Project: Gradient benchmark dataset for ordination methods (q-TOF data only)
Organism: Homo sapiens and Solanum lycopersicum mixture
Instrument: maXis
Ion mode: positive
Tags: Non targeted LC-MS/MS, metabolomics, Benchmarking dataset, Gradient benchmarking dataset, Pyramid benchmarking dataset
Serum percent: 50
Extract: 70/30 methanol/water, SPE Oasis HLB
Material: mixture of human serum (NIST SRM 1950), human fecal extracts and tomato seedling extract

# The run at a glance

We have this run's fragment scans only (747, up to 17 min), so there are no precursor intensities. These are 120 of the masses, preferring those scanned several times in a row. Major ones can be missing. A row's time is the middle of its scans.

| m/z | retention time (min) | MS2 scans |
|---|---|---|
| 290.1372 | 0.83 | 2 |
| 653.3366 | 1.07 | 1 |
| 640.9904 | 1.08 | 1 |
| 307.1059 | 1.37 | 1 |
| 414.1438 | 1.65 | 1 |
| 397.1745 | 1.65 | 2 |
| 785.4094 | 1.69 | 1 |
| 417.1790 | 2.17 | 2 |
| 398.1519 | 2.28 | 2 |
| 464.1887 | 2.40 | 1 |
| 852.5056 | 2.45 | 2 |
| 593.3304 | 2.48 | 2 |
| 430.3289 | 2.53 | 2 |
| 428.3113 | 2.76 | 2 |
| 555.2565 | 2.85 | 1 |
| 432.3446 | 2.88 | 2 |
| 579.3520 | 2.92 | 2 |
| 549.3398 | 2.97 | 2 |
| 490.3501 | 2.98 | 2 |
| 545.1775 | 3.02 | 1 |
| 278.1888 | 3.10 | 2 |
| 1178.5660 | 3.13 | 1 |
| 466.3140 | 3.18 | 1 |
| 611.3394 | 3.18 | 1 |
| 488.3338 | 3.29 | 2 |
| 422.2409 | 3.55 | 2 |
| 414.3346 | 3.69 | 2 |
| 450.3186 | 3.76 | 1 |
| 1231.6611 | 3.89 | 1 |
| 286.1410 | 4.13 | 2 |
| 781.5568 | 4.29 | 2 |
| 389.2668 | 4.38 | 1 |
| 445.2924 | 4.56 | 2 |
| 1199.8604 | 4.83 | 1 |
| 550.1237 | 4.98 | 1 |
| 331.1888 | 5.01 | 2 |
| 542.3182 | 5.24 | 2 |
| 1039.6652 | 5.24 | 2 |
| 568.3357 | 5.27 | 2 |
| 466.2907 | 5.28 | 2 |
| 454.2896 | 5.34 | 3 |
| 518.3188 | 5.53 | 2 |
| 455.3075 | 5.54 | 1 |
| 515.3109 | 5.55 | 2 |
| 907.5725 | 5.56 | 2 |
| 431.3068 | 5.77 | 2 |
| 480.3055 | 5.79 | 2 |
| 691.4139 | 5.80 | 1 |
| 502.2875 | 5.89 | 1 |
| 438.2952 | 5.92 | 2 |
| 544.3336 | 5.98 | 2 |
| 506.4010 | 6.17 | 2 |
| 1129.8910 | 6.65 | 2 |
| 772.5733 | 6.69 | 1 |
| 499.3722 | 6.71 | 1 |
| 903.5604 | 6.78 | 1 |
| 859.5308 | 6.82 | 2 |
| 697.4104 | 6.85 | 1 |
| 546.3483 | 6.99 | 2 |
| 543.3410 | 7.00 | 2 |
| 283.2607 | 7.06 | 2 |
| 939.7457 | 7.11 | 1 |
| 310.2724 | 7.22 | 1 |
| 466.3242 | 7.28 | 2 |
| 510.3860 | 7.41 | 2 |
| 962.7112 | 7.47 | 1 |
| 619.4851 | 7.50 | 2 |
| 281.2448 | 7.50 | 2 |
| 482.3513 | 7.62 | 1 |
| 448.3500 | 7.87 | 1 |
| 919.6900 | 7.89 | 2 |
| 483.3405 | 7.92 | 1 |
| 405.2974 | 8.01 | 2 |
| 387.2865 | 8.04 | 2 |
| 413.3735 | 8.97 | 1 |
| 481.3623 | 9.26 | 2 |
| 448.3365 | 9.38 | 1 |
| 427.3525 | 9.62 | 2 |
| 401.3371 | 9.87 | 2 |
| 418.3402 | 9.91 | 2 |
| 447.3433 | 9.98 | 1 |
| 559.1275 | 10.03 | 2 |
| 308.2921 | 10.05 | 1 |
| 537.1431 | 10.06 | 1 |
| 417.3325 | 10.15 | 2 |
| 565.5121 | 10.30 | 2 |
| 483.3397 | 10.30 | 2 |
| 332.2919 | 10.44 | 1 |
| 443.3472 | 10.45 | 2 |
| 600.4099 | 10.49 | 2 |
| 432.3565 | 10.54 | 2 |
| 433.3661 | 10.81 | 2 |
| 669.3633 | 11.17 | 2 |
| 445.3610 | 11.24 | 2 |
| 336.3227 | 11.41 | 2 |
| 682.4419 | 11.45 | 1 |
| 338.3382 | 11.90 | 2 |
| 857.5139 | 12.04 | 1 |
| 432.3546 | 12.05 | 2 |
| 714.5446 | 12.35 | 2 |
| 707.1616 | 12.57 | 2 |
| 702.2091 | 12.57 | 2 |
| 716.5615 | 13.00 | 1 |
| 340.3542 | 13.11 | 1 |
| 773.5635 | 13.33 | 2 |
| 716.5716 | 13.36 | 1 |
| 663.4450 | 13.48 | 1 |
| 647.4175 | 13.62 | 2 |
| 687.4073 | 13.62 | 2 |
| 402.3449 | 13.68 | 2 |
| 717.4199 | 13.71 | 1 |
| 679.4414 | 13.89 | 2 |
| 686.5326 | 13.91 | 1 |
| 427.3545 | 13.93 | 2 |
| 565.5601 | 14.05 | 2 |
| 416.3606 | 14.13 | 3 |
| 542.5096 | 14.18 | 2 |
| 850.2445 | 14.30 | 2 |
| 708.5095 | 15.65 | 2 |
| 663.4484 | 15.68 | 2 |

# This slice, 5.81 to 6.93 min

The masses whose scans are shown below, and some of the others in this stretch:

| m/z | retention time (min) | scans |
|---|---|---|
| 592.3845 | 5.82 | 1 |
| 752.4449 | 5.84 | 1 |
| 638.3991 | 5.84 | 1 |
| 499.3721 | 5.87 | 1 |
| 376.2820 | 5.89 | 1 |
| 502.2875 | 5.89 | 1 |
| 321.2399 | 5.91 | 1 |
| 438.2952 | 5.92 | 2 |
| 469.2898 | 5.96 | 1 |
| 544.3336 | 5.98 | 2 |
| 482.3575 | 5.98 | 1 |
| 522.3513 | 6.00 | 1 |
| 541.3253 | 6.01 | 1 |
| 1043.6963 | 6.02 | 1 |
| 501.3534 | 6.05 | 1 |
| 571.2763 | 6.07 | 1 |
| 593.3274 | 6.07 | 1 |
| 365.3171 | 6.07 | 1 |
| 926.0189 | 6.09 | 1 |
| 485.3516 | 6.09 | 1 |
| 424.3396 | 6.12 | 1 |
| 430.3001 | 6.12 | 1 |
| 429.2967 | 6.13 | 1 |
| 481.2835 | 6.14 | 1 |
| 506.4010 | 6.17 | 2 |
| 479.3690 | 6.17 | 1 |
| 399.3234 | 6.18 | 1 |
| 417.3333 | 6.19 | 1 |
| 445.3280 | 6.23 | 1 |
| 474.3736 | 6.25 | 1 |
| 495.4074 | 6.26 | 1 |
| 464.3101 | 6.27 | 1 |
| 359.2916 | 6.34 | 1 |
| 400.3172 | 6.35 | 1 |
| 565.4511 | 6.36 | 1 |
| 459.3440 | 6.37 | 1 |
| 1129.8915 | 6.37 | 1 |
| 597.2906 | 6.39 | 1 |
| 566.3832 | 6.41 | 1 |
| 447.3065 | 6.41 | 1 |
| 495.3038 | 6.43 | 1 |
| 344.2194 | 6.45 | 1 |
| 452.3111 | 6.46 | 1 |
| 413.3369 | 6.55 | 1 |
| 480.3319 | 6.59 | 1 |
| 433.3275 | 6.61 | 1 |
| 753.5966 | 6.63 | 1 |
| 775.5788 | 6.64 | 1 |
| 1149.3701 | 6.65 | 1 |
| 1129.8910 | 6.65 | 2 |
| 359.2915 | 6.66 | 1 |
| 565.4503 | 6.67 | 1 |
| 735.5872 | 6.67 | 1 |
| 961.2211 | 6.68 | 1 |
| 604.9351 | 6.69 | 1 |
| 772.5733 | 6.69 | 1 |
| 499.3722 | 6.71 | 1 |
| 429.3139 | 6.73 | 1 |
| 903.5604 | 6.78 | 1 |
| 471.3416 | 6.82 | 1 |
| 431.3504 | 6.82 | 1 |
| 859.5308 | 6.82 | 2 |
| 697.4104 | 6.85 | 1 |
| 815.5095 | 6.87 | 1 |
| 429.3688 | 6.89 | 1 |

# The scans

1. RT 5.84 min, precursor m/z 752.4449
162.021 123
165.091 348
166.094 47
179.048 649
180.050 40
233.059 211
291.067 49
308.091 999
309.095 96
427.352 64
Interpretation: C39H66N3O9S+; most likely C39H65N3O9S as [M+H]+. No structure assigned.
Fragment ions:
162.021: C5H8NO3S+
165.091: C10H13O2+
291.067: C15H15O4S+
427.352: C24H47N2O4+

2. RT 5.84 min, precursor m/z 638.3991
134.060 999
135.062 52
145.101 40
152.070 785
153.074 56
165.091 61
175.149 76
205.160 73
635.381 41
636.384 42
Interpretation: [M+H]+ of C38H55NO7; a weak lead is CNc1ccccc1C(=O)OC1CC2(C)C(O)CC3(C)C(C(=O)CC4C5(C)CCC(O)C(C)(CO)C5CCC43C)C2CC1(C)C=O or something close to it. Class: Prenol lipids.
Fragment ions:
134.060: C8H8NO+
152.070: C8H10NO2+
165.091: C10H13O2+
Ranked candidates for C38H55NO7 [M+H]+:
CNc1ccccc1C(=O)OC1CC2(C)C(O)CC3(C)C(C(=O)CC4C5(C)CCC(O)C(C)(CO)C5CCC43C)C2CC1(C)C=O (0.26)
CNc1ccccc1C(=O)OC1CC2(C)C(O)CC3(C)C4(C)CCC5C(C)(CO)C(O)CCC5(C)C4CC4OC43C2CC1(C)C=O (0.18)
something else (0.56)

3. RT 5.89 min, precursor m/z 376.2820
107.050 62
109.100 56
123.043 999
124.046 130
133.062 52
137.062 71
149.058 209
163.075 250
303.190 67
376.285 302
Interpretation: Candidate ion formulas, none certain: C23H38NO3+ 0.41.

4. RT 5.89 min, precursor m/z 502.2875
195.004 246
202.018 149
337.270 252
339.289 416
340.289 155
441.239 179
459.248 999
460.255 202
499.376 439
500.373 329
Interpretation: A weak lead: LPE 18:1, C23H46NO7P, [M+Na]+.
Fragment ions:
337.270: C19H38NaO3+ (loss of C4H8NO4P)
339.289: C21H39O3+ (loss of C2H7NNaO4P)
459.248: C21H41NaO7P+ (loss of C2H5N)

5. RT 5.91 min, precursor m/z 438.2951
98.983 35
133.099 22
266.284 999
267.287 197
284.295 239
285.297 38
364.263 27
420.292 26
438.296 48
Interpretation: Candidate ion formulas, none certain: C21H45NO6P+ 0.20. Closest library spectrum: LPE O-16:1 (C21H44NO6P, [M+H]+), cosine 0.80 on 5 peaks; too weak to name it.

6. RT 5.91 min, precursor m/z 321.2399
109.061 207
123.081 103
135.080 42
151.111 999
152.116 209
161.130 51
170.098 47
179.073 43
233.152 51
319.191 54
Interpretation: Best ion formula, uncertain: C20H33O3+. This spectrum alone may not be enough to confirm it.
Fragment ions:
123.081: C8H11O+ (loss of C12H22O2)
135.080: C9H11O+ (loss of C11H22O2)
151.111: C10H15O+ (loss of C10H18O2)
233.152: C15H21O2+ (loss of C5H12O)
Ranked candidates for C20H32O3 [M+H]+:
12,15-Epoxy-13,14-dimethyloctadeca-12,14,16-trienoic acid, CC=Cc1oc(CCCCCCCCCCC(=O)O)c(C)c1C (0.28)
6-Oxocativic acid, CC1=CC(=O)C2C(C)(C)CCCC2(C)C1CCC(C)CC(=O)O (0.04)
something else (0.68)

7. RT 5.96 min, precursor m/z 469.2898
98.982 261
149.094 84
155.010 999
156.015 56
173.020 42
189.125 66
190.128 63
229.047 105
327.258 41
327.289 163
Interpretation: A weak lead: LPG O-16:1, C22H45O8P, [M+H]+. A better scan would help confirm this.
Fragment ions:
149.094: C10H13O+
155.010: C3H8O5P+
173.020: C3H10O6P+
229.047: C6H14O7P+
327.289: C20H39O3+ (loss of C2H7O5P)

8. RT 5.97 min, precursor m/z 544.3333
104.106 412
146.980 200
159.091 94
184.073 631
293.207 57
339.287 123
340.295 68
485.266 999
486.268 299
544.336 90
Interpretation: Composition C26H52NNaO7P+; not identified further.

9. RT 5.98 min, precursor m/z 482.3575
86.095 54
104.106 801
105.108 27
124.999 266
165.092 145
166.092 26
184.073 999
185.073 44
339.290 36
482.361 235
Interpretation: Likely the lipid LPC O-16:0 (C24H52NO6P, [M+H]+).
Fragment ions:
86.095: C5H12N+
104.106: C5H14NO+
124.999: C2H6O4P+
184.073: C5H15NO4P+
482.361: precursor

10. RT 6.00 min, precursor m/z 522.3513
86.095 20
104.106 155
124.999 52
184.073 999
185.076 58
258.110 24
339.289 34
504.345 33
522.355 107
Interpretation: lysophosphatidylcholine; LPC 18:1; C26H52NO7P; [M+H]+.
Fragment ions:
124.999: C2H6O4P+
184.073: C5H15NO4P+
522.355: precursor

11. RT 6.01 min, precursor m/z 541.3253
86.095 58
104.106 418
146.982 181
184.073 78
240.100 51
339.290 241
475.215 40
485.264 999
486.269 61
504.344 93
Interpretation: Mass differences fit C4H8 to 485.264. Fragments with one fitting formula: 104.106 C5H14NO+.

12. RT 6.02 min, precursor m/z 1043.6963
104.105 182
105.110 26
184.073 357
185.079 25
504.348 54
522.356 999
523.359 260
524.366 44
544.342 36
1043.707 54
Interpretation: Appears at about the same time as scan 10, and the two masses fit one molecule, C26H52NO7P, as [M+H]+ there and [2M+H]+ here. The ion is then C52H105N2O14P2+.

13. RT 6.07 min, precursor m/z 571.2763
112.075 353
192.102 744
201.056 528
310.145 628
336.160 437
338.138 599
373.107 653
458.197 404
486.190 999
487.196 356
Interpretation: [M+H]+ of C34H38N2O6; a weak lead is O=C(C1C=CC(c2ccc3c(c2)OCO3)C(C=Cc2ccc3c(c2)OCO3)C1C(=O)N1CCCCC1)N1CCCCC1 or something close to it. Class: Benzodioxoles.
Fragment ions:
112.075: C6H10NO+
192.102: C11H14NO2+
310.145: C22H18N2+•
336.160: C21H22NO3+
338.138: C20H20NO4+
373.107: C23H17O5+ (loss of C11H22N2O)
486.190: C29H28NO6+ (loss of C5H11N)
Ranked candidates for C34H38N2O6 [M+H]+:
O=C(C1C=CC(c2ccc3c(c2)OCO3)C(C=Cc2ccc3c(c2)OCO3)C1C(=O)N1CCCCC1)N1CCCCC1 (0.15)
O=C(C1C=CC(c2ccc3c(c2)OCO3)C(C(=O)N2CCCCC2)C1C=Cc1ccc2c(c1)OCO2)N1CCCCC1 (0.13)
Pipercyclobutanamide A(rel), O=C(C=CC1C(C=Cc2ccc3c(c2)OCO3)C(C(=O)N2CCCCC2)C1c1ccc2c(c1)OCO2)N1CCCCC1 (0.05)
O=C(C=CC1C(c2ccc3c(c2)OCO3)C=CC(C(=O)N2CCCCC2)C1c1ccc2c(c1)OCO2)N1CCCCC1 (0.05)
O=C(C1C(C=Cc2ccc3c(c2)OCO3)C(C=Cc2ccc3c(c2)OCO3)C1C(=O)N1CCCCC1)N1CCCCC1 (0.03)
something else (0.59)

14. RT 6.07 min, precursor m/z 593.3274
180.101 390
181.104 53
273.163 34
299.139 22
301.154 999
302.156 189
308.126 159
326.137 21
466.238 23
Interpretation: [M+H]+ of C33H44N4O6; best candidate, uncertain: Urobilinogen, CCC1=C(C)C(Cc2[nH]c(Cc3[nH]c(CC4NC(=O)C(C)=C4CC)c(C)c3CCC(=O)O)c(CCC(=O)O)c2C)NC1=O. Class: Tetrapyrroles and derivatives.
Fragment ions:
180.101: C10H14NO2+
301.154: C17H21N2O3+
308.126: C19H18NO3+
Ranked candidates for C33H44N4O6 [M+H]+:
Urobilinogen, CCC1=C(C)C(Cc2[nH]c(Cc3[nH]c(CC4NC(=O)C(C)=C4CC)c(C)c3CCC(=O)O)c(CCC(=O)O)c2C)NC1=O (0.60)
something else (0.40)

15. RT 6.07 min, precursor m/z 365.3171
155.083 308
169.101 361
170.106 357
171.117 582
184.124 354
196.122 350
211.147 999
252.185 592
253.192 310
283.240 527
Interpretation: Best ion formula, uncertain: C27H41+.
Fragment ions:
169.101: C13H13+ (loss of C14H28)
184.124: C14H16+•
211.147: C16H19+ (loss of C11H22)
252.185: C19H24+•
283.240: C21H31+ (loss of C6H10)
Ranked candidates:
Cc1cc2c(c3c1C(C(C)CCCC(C)C)CC3)CCC1CC(O)CCC21C as [M+H-H2O]+ (0.09)
Cc1c2c(cc3c1CCC1(C)C3CCC1C(C)CCCC(C)C)C=CCC2 as [M+H]+ (0.05)
something else (0.86)

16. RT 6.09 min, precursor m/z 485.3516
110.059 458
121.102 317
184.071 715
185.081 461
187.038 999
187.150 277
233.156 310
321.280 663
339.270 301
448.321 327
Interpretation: Unknown.

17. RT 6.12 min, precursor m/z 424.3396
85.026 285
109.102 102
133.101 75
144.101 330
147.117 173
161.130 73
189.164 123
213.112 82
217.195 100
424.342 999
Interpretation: Composition C25H46NO4+; not identified further.

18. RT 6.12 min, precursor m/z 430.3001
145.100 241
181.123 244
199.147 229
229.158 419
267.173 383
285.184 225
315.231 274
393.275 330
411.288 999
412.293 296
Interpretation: C27H41O4+; most likely C27H40O4 as [M+H]+. No structure assigned. What was isolated is the M+1 isotope of that ion.

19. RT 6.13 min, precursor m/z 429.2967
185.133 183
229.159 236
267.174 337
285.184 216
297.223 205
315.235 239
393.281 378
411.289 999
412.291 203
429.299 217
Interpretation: Composition C27H41O4+; not identified further. A better scan would help confirm this.

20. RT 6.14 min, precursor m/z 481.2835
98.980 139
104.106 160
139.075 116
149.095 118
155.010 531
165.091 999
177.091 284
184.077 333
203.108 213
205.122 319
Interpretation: Fragments with one fitting formula: 165.091 C10H13O2+, 104.106 C5H14NO+.

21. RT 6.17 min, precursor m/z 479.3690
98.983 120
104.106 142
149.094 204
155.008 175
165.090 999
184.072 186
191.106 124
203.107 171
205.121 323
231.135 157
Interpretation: C29H51O5+; most likely C29H50O5 as [M+H]+. No structure assigned. Class: Prenol lipids.
Fragment ions:
149.094: C10H13O+
165.090: C10H13O2+
191.106: C12H15O2+
203.107: C13H15O2+
205.121: C13H17O2+
Ranked candidates for C29H50O5 [M+H]+:
Cc1c(C)c2c(c(C)c1O)CCC(C)(CCCC(C)CCCC(C)(O)CCC(O)C(C)(C)O)O2 (0.21)
Cc1c(C)c2c(c(C)c1O)CCC(C)(CCCC(CO)CCCC(CO)CCCC(C)CO)O2 (0.07)
CCC(O)C(O)CCC(C)(O)CCCC(C)CCCC1(C)CCc2c(C)c(O)c(C)c(C)c2O1 (0.06)
something else (0.66)

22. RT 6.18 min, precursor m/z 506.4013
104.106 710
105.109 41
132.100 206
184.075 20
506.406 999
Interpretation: Fragments with one fitting formula: 104.106 C5H14NO+. Candidate ion formulas, none certain: C27H56NO7+ 0.46.

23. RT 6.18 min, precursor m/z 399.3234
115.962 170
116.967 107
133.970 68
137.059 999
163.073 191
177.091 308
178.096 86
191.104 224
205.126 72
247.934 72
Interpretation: Composition C27H43O2+; not identified further. Another ion of the same compound would help confirm this.
Fragment ions:
137.059: C8H9O2+

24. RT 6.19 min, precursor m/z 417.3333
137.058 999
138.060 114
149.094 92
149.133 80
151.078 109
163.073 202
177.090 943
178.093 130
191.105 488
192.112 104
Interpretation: Composition C27H45O3+; not identified further.
Fragment ions:
137.058: C8H9O2+
149.133: C11H17+
177.090: C11H13O2+
191.105: C12H15O2+

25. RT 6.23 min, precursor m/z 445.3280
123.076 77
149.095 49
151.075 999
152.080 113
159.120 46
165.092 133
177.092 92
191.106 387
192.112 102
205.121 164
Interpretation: Best ion formula, uncertain: C28H45O4+. This spectrum alone may not be enough to confirm it.
Fragment ions:
149.095: C10H13O+
151.075: C9H11O2+
191.106: C12H15O2+
205.121: C13H17O2+

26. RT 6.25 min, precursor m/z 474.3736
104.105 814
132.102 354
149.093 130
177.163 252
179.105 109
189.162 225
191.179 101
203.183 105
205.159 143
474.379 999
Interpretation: Fragments with one fitting formula: 132.102 C6H14NO2+.

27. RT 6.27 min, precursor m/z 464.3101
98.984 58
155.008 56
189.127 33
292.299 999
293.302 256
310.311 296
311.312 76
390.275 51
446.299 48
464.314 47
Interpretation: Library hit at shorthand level: LPE O-18:2 | C23H46NO6P | [M+H]+. The chain is known only by its carbons and double bonds. Class: ether lysophosphatidylethanolamine.
Fragment ions:
292.299: C20H38N+ (loss of C3H9O6P)
390.275: C20H41NO4P+ (loss of C3H6O2)
446.299: C23H45NO5P+ (loss of H2O)
464.314: precursor

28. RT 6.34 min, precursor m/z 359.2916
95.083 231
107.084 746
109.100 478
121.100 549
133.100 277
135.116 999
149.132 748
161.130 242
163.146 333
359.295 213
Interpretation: Composition C24H39O2+; not identified further. A better scan would help confirm this.

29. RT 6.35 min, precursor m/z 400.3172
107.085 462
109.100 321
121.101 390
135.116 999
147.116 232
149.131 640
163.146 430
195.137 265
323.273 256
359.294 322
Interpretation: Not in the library, but it fragments like a known compound (CC(CCC(=O)O)C1CCC2C3CCC4CC(NCC(=O)O)CCC4(C)C3CCC12C) offset by -34.0055 = -H2O2. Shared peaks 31, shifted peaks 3. Formula C26H41NO2, [M+H]+. Suggests H2O2 fewer. The link is tentative.
Fragment ions:
107.085: C8H11+
109.100: C8H13+
121.101: C9H13+
135.116: C10H15+
147.116: C11H15+
149.131: C11H17+
163.146: C12H19+
195.137: C12H19O2+
323.273: C24H35+ (loss of C2H7NO2)
359.294: C24H39O2+ (loss of C2H3N)

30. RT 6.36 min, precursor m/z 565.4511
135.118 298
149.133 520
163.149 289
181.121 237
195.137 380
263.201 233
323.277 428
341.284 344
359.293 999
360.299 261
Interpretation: Fragments with one fitting formula: 149.133 C11H17+.

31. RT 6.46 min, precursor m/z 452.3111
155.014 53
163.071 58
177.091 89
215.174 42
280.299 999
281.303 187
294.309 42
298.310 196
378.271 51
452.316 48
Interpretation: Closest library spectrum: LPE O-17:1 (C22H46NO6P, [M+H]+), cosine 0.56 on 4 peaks; too weak to name it.

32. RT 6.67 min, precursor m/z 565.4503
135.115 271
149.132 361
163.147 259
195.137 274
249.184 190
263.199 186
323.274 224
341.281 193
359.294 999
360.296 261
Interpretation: Fragments with one fitting formula: 163.147 C12H19+, 149.132 C11H17+.

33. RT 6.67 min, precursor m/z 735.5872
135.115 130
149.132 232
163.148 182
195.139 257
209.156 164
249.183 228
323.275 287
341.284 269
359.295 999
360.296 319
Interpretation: Composition C48H79O5+; not identified further. Another ion of the same compound would help confirm this.

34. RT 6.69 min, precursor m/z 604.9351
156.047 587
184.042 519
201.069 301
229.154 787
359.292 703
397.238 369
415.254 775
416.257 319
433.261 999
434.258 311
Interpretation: No annotation.

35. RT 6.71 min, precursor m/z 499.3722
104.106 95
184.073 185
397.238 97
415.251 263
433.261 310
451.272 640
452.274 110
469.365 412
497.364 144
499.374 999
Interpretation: Mass differences fit CH2O to 469.365. Fragments with one fitting formula: 104.106 C5H14NO+.

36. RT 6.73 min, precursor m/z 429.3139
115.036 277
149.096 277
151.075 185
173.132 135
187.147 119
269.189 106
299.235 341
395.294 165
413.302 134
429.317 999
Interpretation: Fragments with one fitting formula: 173.132 C13H17+, 149.096 C10H13O+.

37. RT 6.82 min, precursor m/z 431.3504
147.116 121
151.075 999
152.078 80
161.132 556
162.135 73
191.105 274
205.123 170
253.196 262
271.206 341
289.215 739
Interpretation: Candidate ion formulas, none certain: C28H47O3+ 0.54. Under C28H47O3+: fragment formulas: 289.215 C19H29O2+, 191.105 C12H15O2+, 161.132 C12H17+, 151.075 C9H11O2+, 147.116 C11H15+.

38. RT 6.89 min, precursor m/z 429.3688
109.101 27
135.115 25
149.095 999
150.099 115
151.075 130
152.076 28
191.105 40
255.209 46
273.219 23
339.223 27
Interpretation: Candidate ion formulas, none certain: C29H49O2+ 0.71. Under C29H49O2+: assigned ions: 255.209 C19H27+, 151.075 C9H11O2+, 149.095 C10H13O+.

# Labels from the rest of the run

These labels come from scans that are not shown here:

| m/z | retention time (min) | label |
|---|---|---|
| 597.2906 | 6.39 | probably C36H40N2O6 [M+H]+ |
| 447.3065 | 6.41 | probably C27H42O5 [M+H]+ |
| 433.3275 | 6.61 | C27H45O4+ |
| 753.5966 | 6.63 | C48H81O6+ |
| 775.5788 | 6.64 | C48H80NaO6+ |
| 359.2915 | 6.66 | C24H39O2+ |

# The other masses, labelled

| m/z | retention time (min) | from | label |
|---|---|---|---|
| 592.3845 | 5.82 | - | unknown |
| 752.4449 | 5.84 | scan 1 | probably C39H65N3O9S [M+H]+ |
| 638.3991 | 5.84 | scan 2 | tentatively CNc1ccccc1C(=O)OC1CC2(C)C(O)CC3(C)C(C(=O)CC4C5(C)CCC(O)C(C)(CO)C5CCC43C)C2CC1(C)C=O or an isomer, C38H55NO7 [M+H]+ |
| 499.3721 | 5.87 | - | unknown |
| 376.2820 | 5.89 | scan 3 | unknown |
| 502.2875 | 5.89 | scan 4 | tentatively LPE 18:1, C23H46NO7P [M+Na]+ |
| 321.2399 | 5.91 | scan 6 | tentatively C20H33O3+ |
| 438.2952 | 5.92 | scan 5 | unknown |
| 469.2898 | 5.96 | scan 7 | tentatively LPG O-16:1, C22H45O8P [M+H]+ |
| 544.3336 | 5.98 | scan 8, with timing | probably [M+Na]+ of the molecule that gives 522.3513 (LPC 18:1) |
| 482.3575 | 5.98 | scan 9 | likely LPC O-16:0, C24H52NO6P [M+H]+ |
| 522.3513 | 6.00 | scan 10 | LPC 18:1, C26H52NO7P [M+H]+ |
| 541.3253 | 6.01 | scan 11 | unknown |
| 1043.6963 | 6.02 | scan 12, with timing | probably [2M+H]+ of the molecule that gives 522.3513 (LPC 18:1) |
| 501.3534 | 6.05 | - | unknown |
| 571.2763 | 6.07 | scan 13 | tentatively O=C(C1C=CC(c2ccc3c(c2)OCO3)C(C=Cc2ccc3c(c2)OCO3)C1C(=O)N1CCCCC1)N1CCCCC1 or an isomer, C34H38N2O6 [M+H]+ |
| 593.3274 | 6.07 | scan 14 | tentatively Urobilinogen, C33H44N4O6 [M+H]+ |
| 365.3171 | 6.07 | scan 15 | tentatively C27H41+ |
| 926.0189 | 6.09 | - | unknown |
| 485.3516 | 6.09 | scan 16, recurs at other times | unknown (perhaps background, or a peak's tail) |
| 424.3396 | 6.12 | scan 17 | probably C25H46NO4+ |
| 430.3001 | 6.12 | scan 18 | perhaps an isotope peak of C27H41O4+ |
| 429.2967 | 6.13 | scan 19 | probably C27H41O4+ |
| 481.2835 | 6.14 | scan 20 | unknown |
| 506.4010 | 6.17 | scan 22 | unknown |
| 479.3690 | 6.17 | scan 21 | probably C29H50O5 [M+H]+ |
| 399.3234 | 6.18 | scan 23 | probably C27H43O2+ |
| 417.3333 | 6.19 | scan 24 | C27H45O3+ |
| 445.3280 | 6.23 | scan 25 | tentatively C28H45O4+ |
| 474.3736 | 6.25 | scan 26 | unknown |
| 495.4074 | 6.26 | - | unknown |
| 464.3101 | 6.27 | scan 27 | putatively LPE O-18:2, C23H46NO6P [M+H]+ |
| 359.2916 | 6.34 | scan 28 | probably C24H39O2+ |
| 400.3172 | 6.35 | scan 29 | probably C26H41NO2 [M+H]+ |
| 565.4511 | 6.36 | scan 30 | unknown |
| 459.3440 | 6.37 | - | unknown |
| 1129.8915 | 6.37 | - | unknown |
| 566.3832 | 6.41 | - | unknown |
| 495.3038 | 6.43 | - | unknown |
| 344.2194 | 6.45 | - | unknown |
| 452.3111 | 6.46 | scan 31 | unknown |
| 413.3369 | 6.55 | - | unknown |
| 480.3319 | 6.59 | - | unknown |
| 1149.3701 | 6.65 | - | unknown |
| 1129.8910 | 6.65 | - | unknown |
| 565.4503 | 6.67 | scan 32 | unknown |
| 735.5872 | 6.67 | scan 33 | probably C48H79O5+ |
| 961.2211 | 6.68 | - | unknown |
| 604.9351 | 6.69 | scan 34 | unknown |
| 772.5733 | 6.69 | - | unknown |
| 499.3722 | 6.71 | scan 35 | unknown |
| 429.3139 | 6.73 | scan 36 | unknown |
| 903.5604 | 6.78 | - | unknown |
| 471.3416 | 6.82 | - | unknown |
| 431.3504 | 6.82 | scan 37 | unknown |
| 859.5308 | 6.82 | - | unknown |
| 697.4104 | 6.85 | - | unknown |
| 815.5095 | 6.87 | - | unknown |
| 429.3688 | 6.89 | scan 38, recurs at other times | unknown (perhaps background, or a peak's tail) |

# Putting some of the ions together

- At 6.00 min, 3 masses probably come from one molecule, LPC 18:1 (C26H52NO7P): 522.3513 [M+H]+, 544.3336 [M+Na]+ and 1043.6963 [2M+H]+.